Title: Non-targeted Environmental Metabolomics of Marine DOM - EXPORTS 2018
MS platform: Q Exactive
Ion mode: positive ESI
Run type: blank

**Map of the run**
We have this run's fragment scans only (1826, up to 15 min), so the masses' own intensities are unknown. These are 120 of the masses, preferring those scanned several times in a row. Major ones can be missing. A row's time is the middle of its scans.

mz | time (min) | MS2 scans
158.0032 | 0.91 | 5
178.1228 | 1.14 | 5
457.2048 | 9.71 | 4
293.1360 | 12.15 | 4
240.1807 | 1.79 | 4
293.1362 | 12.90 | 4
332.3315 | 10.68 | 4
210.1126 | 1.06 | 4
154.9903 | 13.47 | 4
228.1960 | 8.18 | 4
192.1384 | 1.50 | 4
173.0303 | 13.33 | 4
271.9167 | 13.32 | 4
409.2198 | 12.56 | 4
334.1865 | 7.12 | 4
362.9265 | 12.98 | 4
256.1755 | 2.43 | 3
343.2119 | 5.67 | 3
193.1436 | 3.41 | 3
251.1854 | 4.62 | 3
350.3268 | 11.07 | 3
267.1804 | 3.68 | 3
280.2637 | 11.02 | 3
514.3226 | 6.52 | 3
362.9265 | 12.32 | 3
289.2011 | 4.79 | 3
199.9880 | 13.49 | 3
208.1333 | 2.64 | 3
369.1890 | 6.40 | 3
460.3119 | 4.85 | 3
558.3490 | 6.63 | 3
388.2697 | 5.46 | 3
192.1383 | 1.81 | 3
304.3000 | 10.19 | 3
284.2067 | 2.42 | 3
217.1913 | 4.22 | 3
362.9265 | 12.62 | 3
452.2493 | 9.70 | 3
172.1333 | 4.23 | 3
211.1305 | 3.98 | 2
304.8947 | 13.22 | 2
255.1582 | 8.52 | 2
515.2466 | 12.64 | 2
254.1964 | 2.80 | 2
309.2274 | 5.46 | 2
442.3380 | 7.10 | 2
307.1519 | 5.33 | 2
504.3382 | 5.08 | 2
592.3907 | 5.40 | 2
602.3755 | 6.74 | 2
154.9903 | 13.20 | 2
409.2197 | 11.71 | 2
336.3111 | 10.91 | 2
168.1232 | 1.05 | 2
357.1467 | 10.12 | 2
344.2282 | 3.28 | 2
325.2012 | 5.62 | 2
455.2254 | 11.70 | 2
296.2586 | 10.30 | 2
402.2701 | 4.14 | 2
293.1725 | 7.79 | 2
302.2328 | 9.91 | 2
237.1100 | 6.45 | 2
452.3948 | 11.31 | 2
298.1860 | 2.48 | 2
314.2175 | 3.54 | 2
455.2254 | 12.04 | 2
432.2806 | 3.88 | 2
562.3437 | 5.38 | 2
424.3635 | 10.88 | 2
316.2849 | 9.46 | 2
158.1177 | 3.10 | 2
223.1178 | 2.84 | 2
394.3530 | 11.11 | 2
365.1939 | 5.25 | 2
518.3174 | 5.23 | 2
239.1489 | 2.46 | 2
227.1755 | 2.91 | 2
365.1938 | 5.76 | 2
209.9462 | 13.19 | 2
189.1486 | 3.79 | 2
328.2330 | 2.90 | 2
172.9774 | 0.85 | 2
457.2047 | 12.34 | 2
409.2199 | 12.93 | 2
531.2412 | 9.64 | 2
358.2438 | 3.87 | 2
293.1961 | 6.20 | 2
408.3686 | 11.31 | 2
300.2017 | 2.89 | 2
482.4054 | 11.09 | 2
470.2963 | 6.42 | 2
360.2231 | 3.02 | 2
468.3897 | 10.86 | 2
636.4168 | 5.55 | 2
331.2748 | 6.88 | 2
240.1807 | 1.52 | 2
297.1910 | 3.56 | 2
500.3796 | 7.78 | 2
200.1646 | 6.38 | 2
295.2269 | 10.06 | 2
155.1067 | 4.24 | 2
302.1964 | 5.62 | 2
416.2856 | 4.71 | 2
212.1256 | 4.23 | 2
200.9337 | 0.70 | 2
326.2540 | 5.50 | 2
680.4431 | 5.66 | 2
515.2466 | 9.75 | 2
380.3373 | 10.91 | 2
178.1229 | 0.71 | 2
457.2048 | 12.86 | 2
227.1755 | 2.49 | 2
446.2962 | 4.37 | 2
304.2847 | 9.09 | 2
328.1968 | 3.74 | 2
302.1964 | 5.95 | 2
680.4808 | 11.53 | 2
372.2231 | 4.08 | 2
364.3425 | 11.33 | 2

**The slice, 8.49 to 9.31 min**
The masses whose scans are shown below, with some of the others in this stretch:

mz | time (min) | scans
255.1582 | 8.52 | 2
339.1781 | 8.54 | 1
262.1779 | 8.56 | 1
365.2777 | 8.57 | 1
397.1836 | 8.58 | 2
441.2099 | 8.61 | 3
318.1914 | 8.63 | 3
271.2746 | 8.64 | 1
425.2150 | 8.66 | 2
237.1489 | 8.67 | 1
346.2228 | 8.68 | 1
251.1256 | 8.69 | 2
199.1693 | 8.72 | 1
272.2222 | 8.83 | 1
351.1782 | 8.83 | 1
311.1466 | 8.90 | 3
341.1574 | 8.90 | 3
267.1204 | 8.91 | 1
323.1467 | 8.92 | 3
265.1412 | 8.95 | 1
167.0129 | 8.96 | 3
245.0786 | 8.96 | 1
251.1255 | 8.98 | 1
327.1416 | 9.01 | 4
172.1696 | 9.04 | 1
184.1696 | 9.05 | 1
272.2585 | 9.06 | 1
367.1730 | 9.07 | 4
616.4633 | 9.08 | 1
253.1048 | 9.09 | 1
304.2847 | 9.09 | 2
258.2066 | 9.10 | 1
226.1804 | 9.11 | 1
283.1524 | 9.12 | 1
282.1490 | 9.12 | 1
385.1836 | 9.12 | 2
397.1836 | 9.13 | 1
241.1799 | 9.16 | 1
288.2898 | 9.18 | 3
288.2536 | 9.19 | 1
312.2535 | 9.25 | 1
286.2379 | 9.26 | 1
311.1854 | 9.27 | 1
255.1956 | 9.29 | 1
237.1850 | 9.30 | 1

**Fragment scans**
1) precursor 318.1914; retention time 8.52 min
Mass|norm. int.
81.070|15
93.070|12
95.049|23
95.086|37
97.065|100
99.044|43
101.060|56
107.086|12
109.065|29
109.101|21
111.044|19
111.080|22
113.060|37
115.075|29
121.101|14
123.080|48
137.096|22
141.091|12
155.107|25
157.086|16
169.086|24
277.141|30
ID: Best ion formula, uncertain: C15H28NO6+.
Fragment ions: 169.086 C9H13O3+; 157.086 C8H13O3+; 155.107 C9H15O2+; 141.091 C8H13O2+; 137.096 C9H13O+; 121.101 C9H13+; 115.075 C6H11O2+; 113.060 C6H9O2+; 111.080 C7H11O+; 111.044 C6H7O2+; 109.101 C8H13+; 109.065 C7H9O+; 107.086 C8H11+; 101.060 C5H9O2+; 99.044 C5H7O2+; 97.065 C6H9O+; 95.086 C7H11+; 95.049 C6H7O+; 93.070 C7H9+; 81.070 C6H9+

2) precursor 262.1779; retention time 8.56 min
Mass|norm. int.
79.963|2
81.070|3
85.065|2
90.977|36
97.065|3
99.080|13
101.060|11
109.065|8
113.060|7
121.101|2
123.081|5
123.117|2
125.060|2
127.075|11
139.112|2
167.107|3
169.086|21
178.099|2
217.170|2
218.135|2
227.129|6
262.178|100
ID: Composition C14H25NNaO2+; not identified further. This ion alone may not settle the call.

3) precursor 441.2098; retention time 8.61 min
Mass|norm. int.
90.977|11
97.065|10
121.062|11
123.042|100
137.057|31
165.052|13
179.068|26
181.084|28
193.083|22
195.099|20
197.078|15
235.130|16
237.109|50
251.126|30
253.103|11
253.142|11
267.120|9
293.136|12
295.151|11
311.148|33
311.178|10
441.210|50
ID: Likely formula C20H34O9 ([M+Na]+, ion C20H34NaO9+).
Fragment ions: 441.210 precursor; 295.151 C14H24NaO5+; 293.136 C14H22NaO5+; 267.120 C12H20NaO5+; 253.142 C12H22NaO4+; 251.126 C12H20NaO4+; 237.109 C11H18NaO4+; 235.130 C12H20NaO3+; 197.078 C8H14NaO4+; 195.099 C9H16NaO3+; 193.083 C9H14NaO3+; 181.084 C8H14NaO3+; 179.068 C8H12NaO3+; 165.052 C7H10NaO3+; 137.057 C6H10NaO2+; 123.042 C5H8NaO2+; 121.062 C6H10NaO+; 97.065 C6H9O+

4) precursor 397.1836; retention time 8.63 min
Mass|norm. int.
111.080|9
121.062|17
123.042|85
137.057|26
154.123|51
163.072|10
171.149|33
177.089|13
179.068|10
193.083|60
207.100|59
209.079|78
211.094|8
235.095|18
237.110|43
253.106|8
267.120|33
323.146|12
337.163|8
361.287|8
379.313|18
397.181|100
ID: Small ions: 171.149 C9H19N2O+, 154.123 C9H16NO+, 111.080 C7H11O+. Tentative formulas, best first: C16H25N6O6+ 0.08. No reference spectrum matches.

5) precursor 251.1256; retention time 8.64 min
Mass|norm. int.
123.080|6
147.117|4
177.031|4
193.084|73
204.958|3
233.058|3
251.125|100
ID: Likely formula C12H20O4 ([M+Na]+, ion C12H20NaO4+).
Fragment ions: 251.125 precursor; 193.084 C9H14NaO3+ loss of C3H6O; 147.117 C11H15+

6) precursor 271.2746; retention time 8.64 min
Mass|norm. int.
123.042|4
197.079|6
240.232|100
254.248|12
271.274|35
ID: [M+H]+ of C16H34N2O; a weak lead is N-[3-(methylamino)propyl]dodecanamide, CCCCCCCCCCCC(=O)NCCCNC or something close to it.
Fragment ions: 271.274 precursor; 254.248 C16H32NO+ loss of NH3; 240.232 C15H30NO+ loss of CH5N

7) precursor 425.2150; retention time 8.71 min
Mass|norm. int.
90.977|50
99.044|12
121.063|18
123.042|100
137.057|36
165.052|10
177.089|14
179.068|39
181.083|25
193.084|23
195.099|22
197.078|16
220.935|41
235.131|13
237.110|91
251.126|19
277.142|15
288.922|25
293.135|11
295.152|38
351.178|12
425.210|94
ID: Small ions: 99.044 C5H7O2+. No confident formula. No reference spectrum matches.

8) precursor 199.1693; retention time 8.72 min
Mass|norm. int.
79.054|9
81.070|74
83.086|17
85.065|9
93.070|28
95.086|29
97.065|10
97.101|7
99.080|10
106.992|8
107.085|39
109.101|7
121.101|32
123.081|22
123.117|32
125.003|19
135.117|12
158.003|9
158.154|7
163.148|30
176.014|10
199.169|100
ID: Likely formula C12H22O2 ([M+H]+, ion C12H23O2+).
Fragment ions: 199.169 precursor; 163.148 C12H19+ loss of 2 H2O; 135.117 C10H15+; 123.117 C9H15+ loss of C3H8O2; 121.101 C9H13+; 109.101 C8H13+ loss of C4H10O2; 107.085 C8H11+; 99.080 C6H11O+; 97.101 C7H13+; 97.065 C6H9O+; 95.086 C7H11+; 93.070 C7H9+; 85.065 C5H9O+; 83.086 C6H11+; 81.070 C6H9+; 79.054 C6H7+

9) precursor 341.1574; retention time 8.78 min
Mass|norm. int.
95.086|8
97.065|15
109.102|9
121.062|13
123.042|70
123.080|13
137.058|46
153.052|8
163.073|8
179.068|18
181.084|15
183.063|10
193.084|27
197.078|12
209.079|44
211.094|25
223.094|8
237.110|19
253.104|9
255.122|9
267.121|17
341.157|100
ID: Likely formula C15H26O7 ([M+Na]+, ion C15H26NaO7+).
Fragment ions: 341.157 precursor; 267.121 C12H20NaO5+ loss of C3H6O2; 253.104 C11H18NaO5+ loss of C4H8O2; 237.110 C11H18NaO4+; 223.094 C10H16NaO4+; 211.094 C9H16NaO4+; 209.079 C9H14NaO4+; 197.078 C8H14NaO4+; 193.084 C9H14NaO3+; 183.063 C7H12NaO4+; 181.084 C8H14NaO3+; 179.068 C8H12NaO3+; 163.073 C8H12NaO2+; 153.052 C6H10NaO3+; 137.058 C6H10NaO2+; 123.042 C5H8NaO2+; 121.062 C6H10NaO+; 109.102 C8H13+; 97.065 C6H9O+; 95.086 C7H11+

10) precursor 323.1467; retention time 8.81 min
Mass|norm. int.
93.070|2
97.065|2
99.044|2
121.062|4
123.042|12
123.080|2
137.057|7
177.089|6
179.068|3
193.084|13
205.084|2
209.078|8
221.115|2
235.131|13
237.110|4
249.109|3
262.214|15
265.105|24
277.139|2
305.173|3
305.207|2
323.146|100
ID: Likely formula C15H24O6 ([M+Na]+, ion C15H24NaO6+).
Fragment ions: 323.146 precursor; 265.105 C12H18NaO5+ loss of C3H6O; 249.109 C12H18NaO4+ loss of C3H6O2; 237.110 C11H18NaO4+ loss of C4H6O2; 235.131 C12H20NaO3+ loss of C3H4O3; 221.115 C11H18NaO3+; 209.078 C9H14NaO4+; 205.084 C10H14NaO3+; 193.084 C9H14NaO3+; 179.068 C8H12NaO3+; 177.089 C9H14NaO2+; 137.057 C6H10NaO2+; 123.042 C5H8NaO2+; 121.062 C6H10NaO+; 99.044 C5H7O2+; 97.065 C6H9O+; 93.070 C7H9+

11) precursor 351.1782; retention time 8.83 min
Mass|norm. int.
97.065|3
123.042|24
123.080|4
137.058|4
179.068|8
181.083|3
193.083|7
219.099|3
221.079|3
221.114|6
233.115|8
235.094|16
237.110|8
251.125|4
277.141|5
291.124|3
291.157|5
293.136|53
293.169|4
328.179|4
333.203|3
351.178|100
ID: Likely formula C17H28O6 ([M+Na]+, ion C17H28NaO6+).
Fragment ions: 351.178 precursor; 293.136 C14H22NaO5+ loss of C3H6O; 291.157 C15H24NaO4+ loss of C2H4O2; 277.141 C14H22NaO4+ loss of C3H6O2; 251.125 C12H20NaO4+; 237.110 C11H18NaO4+; 235.094 C11H16NaO4+; 233.115 C12H18NaO3+; 221.114 C11H18NaO3+; 221.079 C10H14NaO4+; 219.099 C11H16NaO3+; 193.083 C9H14NaO3+; 181.083 C8H14NaO3+; 179.068 C8H12NaO3+; 137.058 C6H10NaO2+; 123.042 C5H8NaO2+; 97.065 C6H9O+

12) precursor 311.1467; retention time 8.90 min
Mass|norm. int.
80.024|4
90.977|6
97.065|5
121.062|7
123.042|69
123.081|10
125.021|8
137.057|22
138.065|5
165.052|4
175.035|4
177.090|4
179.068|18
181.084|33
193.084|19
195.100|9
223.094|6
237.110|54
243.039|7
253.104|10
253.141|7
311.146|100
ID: Likely formula C14H24O6 ([M+Na]+, ion C14H24NaO6+).
Fragment ions: 311.146 precursor; 253.141 C12H22NaO4+ loss of C2H2O2; 253.104 C11H18NaO5+ loss of C3H6O; 237.110 C11H18NaO4+ loss of C3H6O2; 223.094 C10H16NaO4+ loss of C4H8O2; 195.100 C9H16NaO3+; 193.084 C9H14NaO3+; 181.084 C8H14NaO3+; 179.068 C8H12NaO3+; 177.090 C9H14NaO2+; 165.052 C7H10NaO3+; 137.057 C6H10NaO2+; 125.021 C4H6NaO3+; 123.042 C5H8NaO2+; 121.062 C6H10NaO+; 97.065 C6H9O+

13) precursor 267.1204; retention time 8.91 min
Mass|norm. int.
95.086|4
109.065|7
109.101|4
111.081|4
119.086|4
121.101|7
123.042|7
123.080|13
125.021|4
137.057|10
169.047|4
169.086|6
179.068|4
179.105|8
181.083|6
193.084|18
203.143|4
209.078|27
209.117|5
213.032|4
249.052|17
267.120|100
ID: Likely formula C12H20O5 ([M+Na]+, ion C12H20NaO5+).
Fragment ions: 267.120 precursor; 209.117 C12H17O3+; 209.078 C9H14NaO4+ loss of C3H6O; 193.084 C9H14NaO3+ loss of C3H6O2; 181.083 C8H14NaO3+ loss of C4H6O2; 179.105 C9H16NaO2+ loss of C3H4O3; 179.068 C8H12NaO3+ loss of C4H8O2; 169.086 C9H13O3+ loss of C3H7NaO2; 169.047 C6H10NaO4+ loss of C6H10O; 137.057 C6H10NaO2+; 125.021 C4H6NaO3+; 123.042 C5H8NaO2+; 121.101 C9H13+; 119.086 C9H11+; 111.081 C7H11O+; 109.101 C8H13+; 109.065 C7H9O+; 95.086 C7H11+

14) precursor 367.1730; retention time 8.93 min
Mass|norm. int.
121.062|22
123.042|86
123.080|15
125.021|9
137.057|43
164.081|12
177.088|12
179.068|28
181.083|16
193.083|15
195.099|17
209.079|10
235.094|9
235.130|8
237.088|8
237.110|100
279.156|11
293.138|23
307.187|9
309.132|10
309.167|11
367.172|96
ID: Likely formula C17H28O7 ([M+Na]+, ion C17H28NaO7+).
Fragment ions: 367.172 precursor; 309.167 C15H26NaO5+ loss of C2H2O2; 293.138 C16H21O5+; 279.156 C14H24NaO4+ loss of C3H4O3; 237.110 C11H18NaO4+; 235.130 C12H20NaO3+; 235.094 C11H16NaO4+; 209.079 C9H14NaO4+; 195.099 C9H16NaO3+; 193.083 C9H14NaO3+; 181.083 C8H14NaO3+; 179.068 C8H12NaO3+; 177.088 C9H14NaO2+; 137.057 C6H10NaO2+; 125.021 C4H6NaO3+; 123.042 C5H8NaO2+; 121.062 C6H10NaO+

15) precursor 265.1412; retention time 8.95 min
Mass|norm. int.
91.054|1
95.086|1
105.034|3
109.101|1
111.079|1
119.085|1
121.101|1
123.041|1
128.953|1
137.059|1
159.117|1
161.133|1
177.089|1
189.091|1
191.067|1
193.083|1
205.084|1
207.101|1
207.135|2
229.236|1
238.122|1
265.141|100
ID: Best ion formula, uncertain: C13H22NaO4+.
Fragment ions: 265.141 precursor; 207.135 C11H20NaO2+ loss of C2H2O2; 205.084 C10H14NaO3+ loss of C3H8O; 193.083 C9H14NaO3+ loss of C4H8O; 191.067 C9H12NaO3+ loss of C4H10O; 177.089 C9H14NaO2+ loss of C4H8O2; 161.133 C12H17+; 159.117 C12H15+; 123.041 C5H8NaO2+; 121.101 C9H13+; 119.085 C9H11+; 109.101 C8H13+; 105.034 C7H5O+; 95.086 C7H11+; 91.054 C7H7+

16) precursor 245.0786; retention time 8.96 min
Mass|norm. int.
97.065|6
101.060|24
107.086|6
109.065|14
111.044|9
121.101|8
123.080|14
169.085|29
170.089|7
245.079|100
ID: Best ion formula, uncertain: C12H14NaO4+. A better scan would help confirm this.
Fragment ions: 245.079 precursor; 169.085 C9H13O3+ loss of C3HNaO; 121.101 C9H13+; 111.044 C6H7O2+; 109.065 C7H9O+; 107.086 C8H11+; 101.060 C5H9O2+; 97.065 C6H9O+

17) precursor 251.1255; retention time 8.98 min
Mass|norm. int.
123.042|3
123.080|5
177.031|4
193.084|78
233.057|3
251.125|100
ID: Likely formula C12H20O4 ([M+Na]+, ion C12H20NaO4+).
Fragment ions: 251.125 precursor; 193.084 C9H14NaO3+ loss of C3H6O; 123.042 C5H8NaO2+

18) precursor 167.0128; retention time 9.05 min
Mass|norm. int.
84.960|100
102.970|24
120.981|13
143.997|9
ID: Likely inorganic or metal-containing ion.

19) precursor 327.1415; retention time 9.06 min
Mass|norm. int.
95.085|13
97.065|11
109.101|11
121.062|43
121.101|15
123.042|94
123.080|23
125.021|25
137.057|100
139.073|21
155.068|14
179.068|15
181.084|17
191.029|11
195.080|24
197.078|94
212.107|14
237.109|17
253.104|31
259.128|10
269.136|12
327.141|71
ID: Likely formula C14H24O7 ([M+Na]+, ion C14H24NaO7+).
Fragment ions: 327.141 precursor; 269.136 C12H22NaO5+ loss of C2H2O2; 253.104 C11H18NaO5+ loss of C3H6O2; 237.109 C11H18NaO4+ loss of C3H6O3; 197.078 C8H14NaO4+; 181.084 C8H14NaO3+; 179.068 C8H12NaO3+; 155.068 C6H12NaO3+; 139.073 C6H12NaO2+; 137.057 C6H10NaO2+; 125.021 C4H6NaO3+; 123.042 C5H8NaO2+; 121.101 C9H13+; 121.062 C6H10NaO+; 109.101 C8H13+; 97.065 C6H9O+; 95.085 C7H11+

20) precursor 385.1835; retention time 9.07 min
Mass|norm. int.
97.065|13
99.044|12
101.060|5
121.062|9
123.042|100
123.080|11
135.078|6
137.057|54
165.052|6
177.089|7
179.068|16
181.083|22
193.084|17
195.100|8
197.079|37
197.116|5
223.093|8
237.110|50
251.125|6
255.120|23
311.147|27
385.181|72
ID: Small ions: 99.044 C5H7O2+, 97.065 C6H9O+. Tentative formulas, best first: C17H30NaO8+ 0.31. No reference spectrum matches.

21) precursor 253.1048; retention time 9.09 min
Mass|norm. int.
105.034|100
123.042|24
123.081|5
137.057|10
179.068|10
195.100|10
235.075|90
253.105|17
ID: Likely formula C11H18O5 ([M+Na]+, ion C11H18NaO5+). A better scan would help confirm this.
Fragment ions: 253.105 precursor; 195.100 C9H16NaO3+ loss of C2H2O2; 179.068 C8H12NaO3+ loss of C3H6O2; 137.057 C6H10NaO2+; 123.042 C5H8NaO2+; 105.034 C7H5O+

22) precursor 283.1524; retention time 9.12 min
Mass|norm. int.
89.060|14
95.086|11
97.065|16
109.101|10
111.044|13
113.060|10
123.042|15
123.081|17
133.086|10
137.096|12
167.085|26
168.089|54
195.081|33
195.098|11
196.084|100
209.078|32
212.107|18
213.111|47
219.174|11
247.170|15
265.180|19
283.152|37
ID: Composition C18H20NO2+; not identified further. The selected precursor is its M+1 isotope peak.

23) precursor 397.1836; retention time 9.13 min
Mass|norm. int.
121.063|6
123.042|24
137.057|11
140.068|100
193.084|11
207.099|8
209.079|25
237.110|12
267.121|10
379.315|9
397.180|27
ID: Composition C18H30NaO8+; not identified further. A better scan would help confirm this.

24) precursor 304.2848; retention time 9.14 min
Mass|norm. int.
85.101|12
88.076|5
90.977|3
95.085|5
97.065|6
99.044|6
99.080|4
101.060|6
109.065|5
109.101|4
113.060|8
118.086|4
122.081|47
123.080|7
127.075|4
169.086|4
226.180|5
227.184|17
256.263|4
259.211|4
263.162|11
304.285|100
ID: Best ion formula, uncertain: C17H38NO3+.
Fragment ions: 304.285 precursor; 256.263 C16H34NO+ loss of CH4O2; 127.075 C7H11O2+; 122.081 C4H12NO3+; 118.086 C5H12NO2+; 113.060 C6H9O2+; 109.101 C8H13+; 109.065 C7H9O+; 101.060 C5H9O2+; 99.080 C6H11O+; 99.044 C5H7O2+; 97.065 C6H9O+; 95.085 C7H11+; 88.076 C4H10NO+; 85.101 C6H13+

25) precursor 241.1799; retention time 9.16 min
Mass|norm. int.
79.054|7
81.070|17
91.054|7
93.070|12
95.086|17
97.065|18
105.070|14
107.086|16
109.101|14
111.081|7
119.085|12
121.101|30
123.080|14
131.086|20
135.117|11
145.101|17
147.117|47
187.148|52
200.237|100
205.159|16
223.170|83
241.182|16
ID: Composition C14H25O3+; not identified further.
Fragment ions: 241.182 precursor; 223.170 C14H23O2+ loss of H2O; 205.159 C14H21O+ loss of 2 H2O; 187.148 C14H19+ loss of 3 H2O; 147.117 C11H15+; 145.101 C11H13+; 135.117 C10H15+; 131.086 C10H11+; 121.101 C9H13+; 119.085 C9H11+; 111.081 C7H11O+; 109.101 C8H13+; 107.086 C8H11+; 105.070 C8H9+; 97.065 C6H9O+; 95.086 C7H11+; 93.070 C7H9+; 91.054 C7H7+; 81.070 C6H9+; 79.054 C6H7+

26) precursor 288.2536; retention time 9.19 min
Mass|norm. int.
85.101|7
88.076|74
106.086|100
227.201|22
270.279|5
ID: Lauryl diethanolamide, CCCCCCCCCCCC(=O)N(CCO)CCO or a close isomer (C16H33NO3, [M+H]+). Likely class: Fatty Acyls.
Possible structures for C16H33NO3 [M+H]+ (probability): Lauryl diethanolamide, CCCCCCCCCCCC(=O)N(CCO)CCO (0.16); not listed (0.84)
Fragment ions: 227.201 C14H27O2+ loss of C2H7NO; 106.086 C4H12NO2+; 88.076 C4H10NO+; 85.101 C6H13+

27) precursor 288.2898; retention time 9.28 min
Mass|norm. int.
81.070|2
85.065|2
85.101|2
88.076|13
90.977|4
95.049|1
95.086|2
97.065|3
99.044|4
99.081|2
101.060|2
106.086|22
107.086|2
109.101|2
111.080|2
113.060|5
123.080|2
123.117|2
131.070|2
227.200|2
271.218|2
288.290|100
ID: Best ion formula, uncertain: C17H38NO2+.
Fragment ions: 288.290 precursor; 123.117 C9H15+; 111.080 C7H11O+; 109.101 C8H13+; 107.086 C8H11+; 106.086 C4H12NO2+; 101.060 C5H9O2+; 99.081 C6H11O+; 97.065 C6H9O+; 95.086 C7H11+; 88.076 C4H10NO+; 85.101 C6H13+; 85.065 C5H9O+; 81.070 C6H9+

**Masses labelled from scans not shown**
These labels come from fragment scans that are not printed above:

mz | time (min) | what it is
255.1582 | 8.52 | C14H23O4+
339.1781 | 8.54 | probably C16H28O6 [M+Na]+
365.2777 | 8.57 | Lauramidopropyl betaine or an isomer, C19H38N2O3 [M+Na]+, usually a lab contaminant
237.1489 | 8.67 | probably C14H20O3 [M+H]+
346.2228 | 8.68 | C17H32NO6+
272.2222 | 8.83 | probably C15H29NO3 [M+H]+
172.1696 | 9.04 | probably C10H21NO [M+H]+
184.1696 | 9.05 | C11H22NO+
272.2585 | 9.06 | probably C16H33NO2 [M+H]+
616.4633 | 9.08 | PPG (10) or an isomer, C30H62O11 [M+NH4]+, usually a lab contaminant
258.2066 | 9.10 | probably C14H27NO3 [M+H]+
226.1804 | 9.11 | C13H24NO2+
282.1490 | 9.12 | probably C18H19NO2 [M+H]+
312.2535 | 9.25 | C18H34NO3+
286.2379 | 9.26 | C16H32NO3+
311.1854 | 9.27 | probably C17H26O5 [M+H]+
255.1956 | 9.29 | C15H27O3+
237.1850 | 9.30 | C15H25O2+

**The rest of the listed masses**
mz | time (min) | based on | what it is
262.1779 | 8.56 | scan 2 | probably C14H25NNaO2+
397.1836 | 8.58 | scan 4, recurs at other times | unlabelled (perhaps background, or a peak's tail)
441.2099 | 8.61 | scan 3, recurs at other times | probably C20H34O9 [M+Na]+ (perhaps background, or a peak's tail)
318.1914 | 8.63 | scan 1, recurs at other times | tentatively C15H28NO6+ (perhaps background, or a peak's tail)
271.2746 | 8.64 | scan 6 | tentatively N-[3-(methylamino)propyl]dodecanamide or an isomer, C16H34N2O [M+H]+, usually a lab contaminant
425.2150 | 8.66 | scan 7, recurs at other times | unlabelled (perhaps background, or a peak's tail)
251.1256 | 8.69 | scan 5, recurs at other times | probably C12H20O4 [M+Na]+ (perhaps background, or a peak's tail)
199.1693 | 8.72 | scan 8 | probably C12H22O2 [M+H]+
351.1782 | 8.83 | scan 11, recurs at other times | probably C17H28O6 [M+Na]+ (perhaps background, or a peak's tail)
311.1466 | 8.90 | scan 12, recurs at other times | probably C14H24O6 [M+Na]+ (perhaps background, or a peak's tail)
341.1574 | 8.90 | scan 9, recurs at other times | probably C15H26O7 [M+Na]+ (perhaps background, or a peak's tail)
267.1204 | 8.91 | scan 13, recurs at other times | probably C12H20O5 [M+Na]+ (perhaps background, or a peak's tail)
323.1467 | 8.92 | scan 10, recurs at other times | probably C15H24O6 [M+Na]+ (perhaps background, or a peak's tail)
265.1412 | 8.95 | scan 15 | tentatively C13H22NaO4+
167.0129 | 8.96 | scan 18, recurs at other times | probably an inorganic or metal-containing ion (perhaps background, or a peak's tail)
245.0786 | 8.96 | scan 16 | tentatively C12H14NaO4+
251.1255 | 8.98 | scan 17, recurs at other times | probably C12H20O4 [M+Na]+ (perhaps background, or a peak's tail)
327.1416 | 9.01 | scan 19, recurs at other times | probably C14H24O7 [M+Na]+ (perhaps background, or a peak's tail)
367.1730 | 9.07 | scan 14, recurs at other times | probably C17H28O7 [M+Na]+ (perhaps background, or a peak's tail)
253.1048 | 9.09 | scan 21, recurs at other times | probably C11H18O5 [M+Na]+ (perhaps background, or a peak's tail)
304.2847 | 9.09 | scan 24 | tentatively C17H38NO3+
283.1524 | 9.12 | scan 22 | perhaps an isotope peak of C18H20NO2+
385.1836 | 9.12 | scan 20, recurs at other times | unlabelled (perhaps background, or a peak's tail)
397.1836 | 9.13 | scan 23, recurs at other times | probably C18H30NaO8+ (perhaps background, or a peak's tail)
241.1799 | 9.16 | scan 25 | C14H25O3+
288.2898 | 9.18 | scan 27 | tentatively C17H38NO2+
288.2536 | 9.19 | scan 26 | Lauryl diethanolamide or an isomer, C16H33NO3 [M+H]+, usually a lab contaminant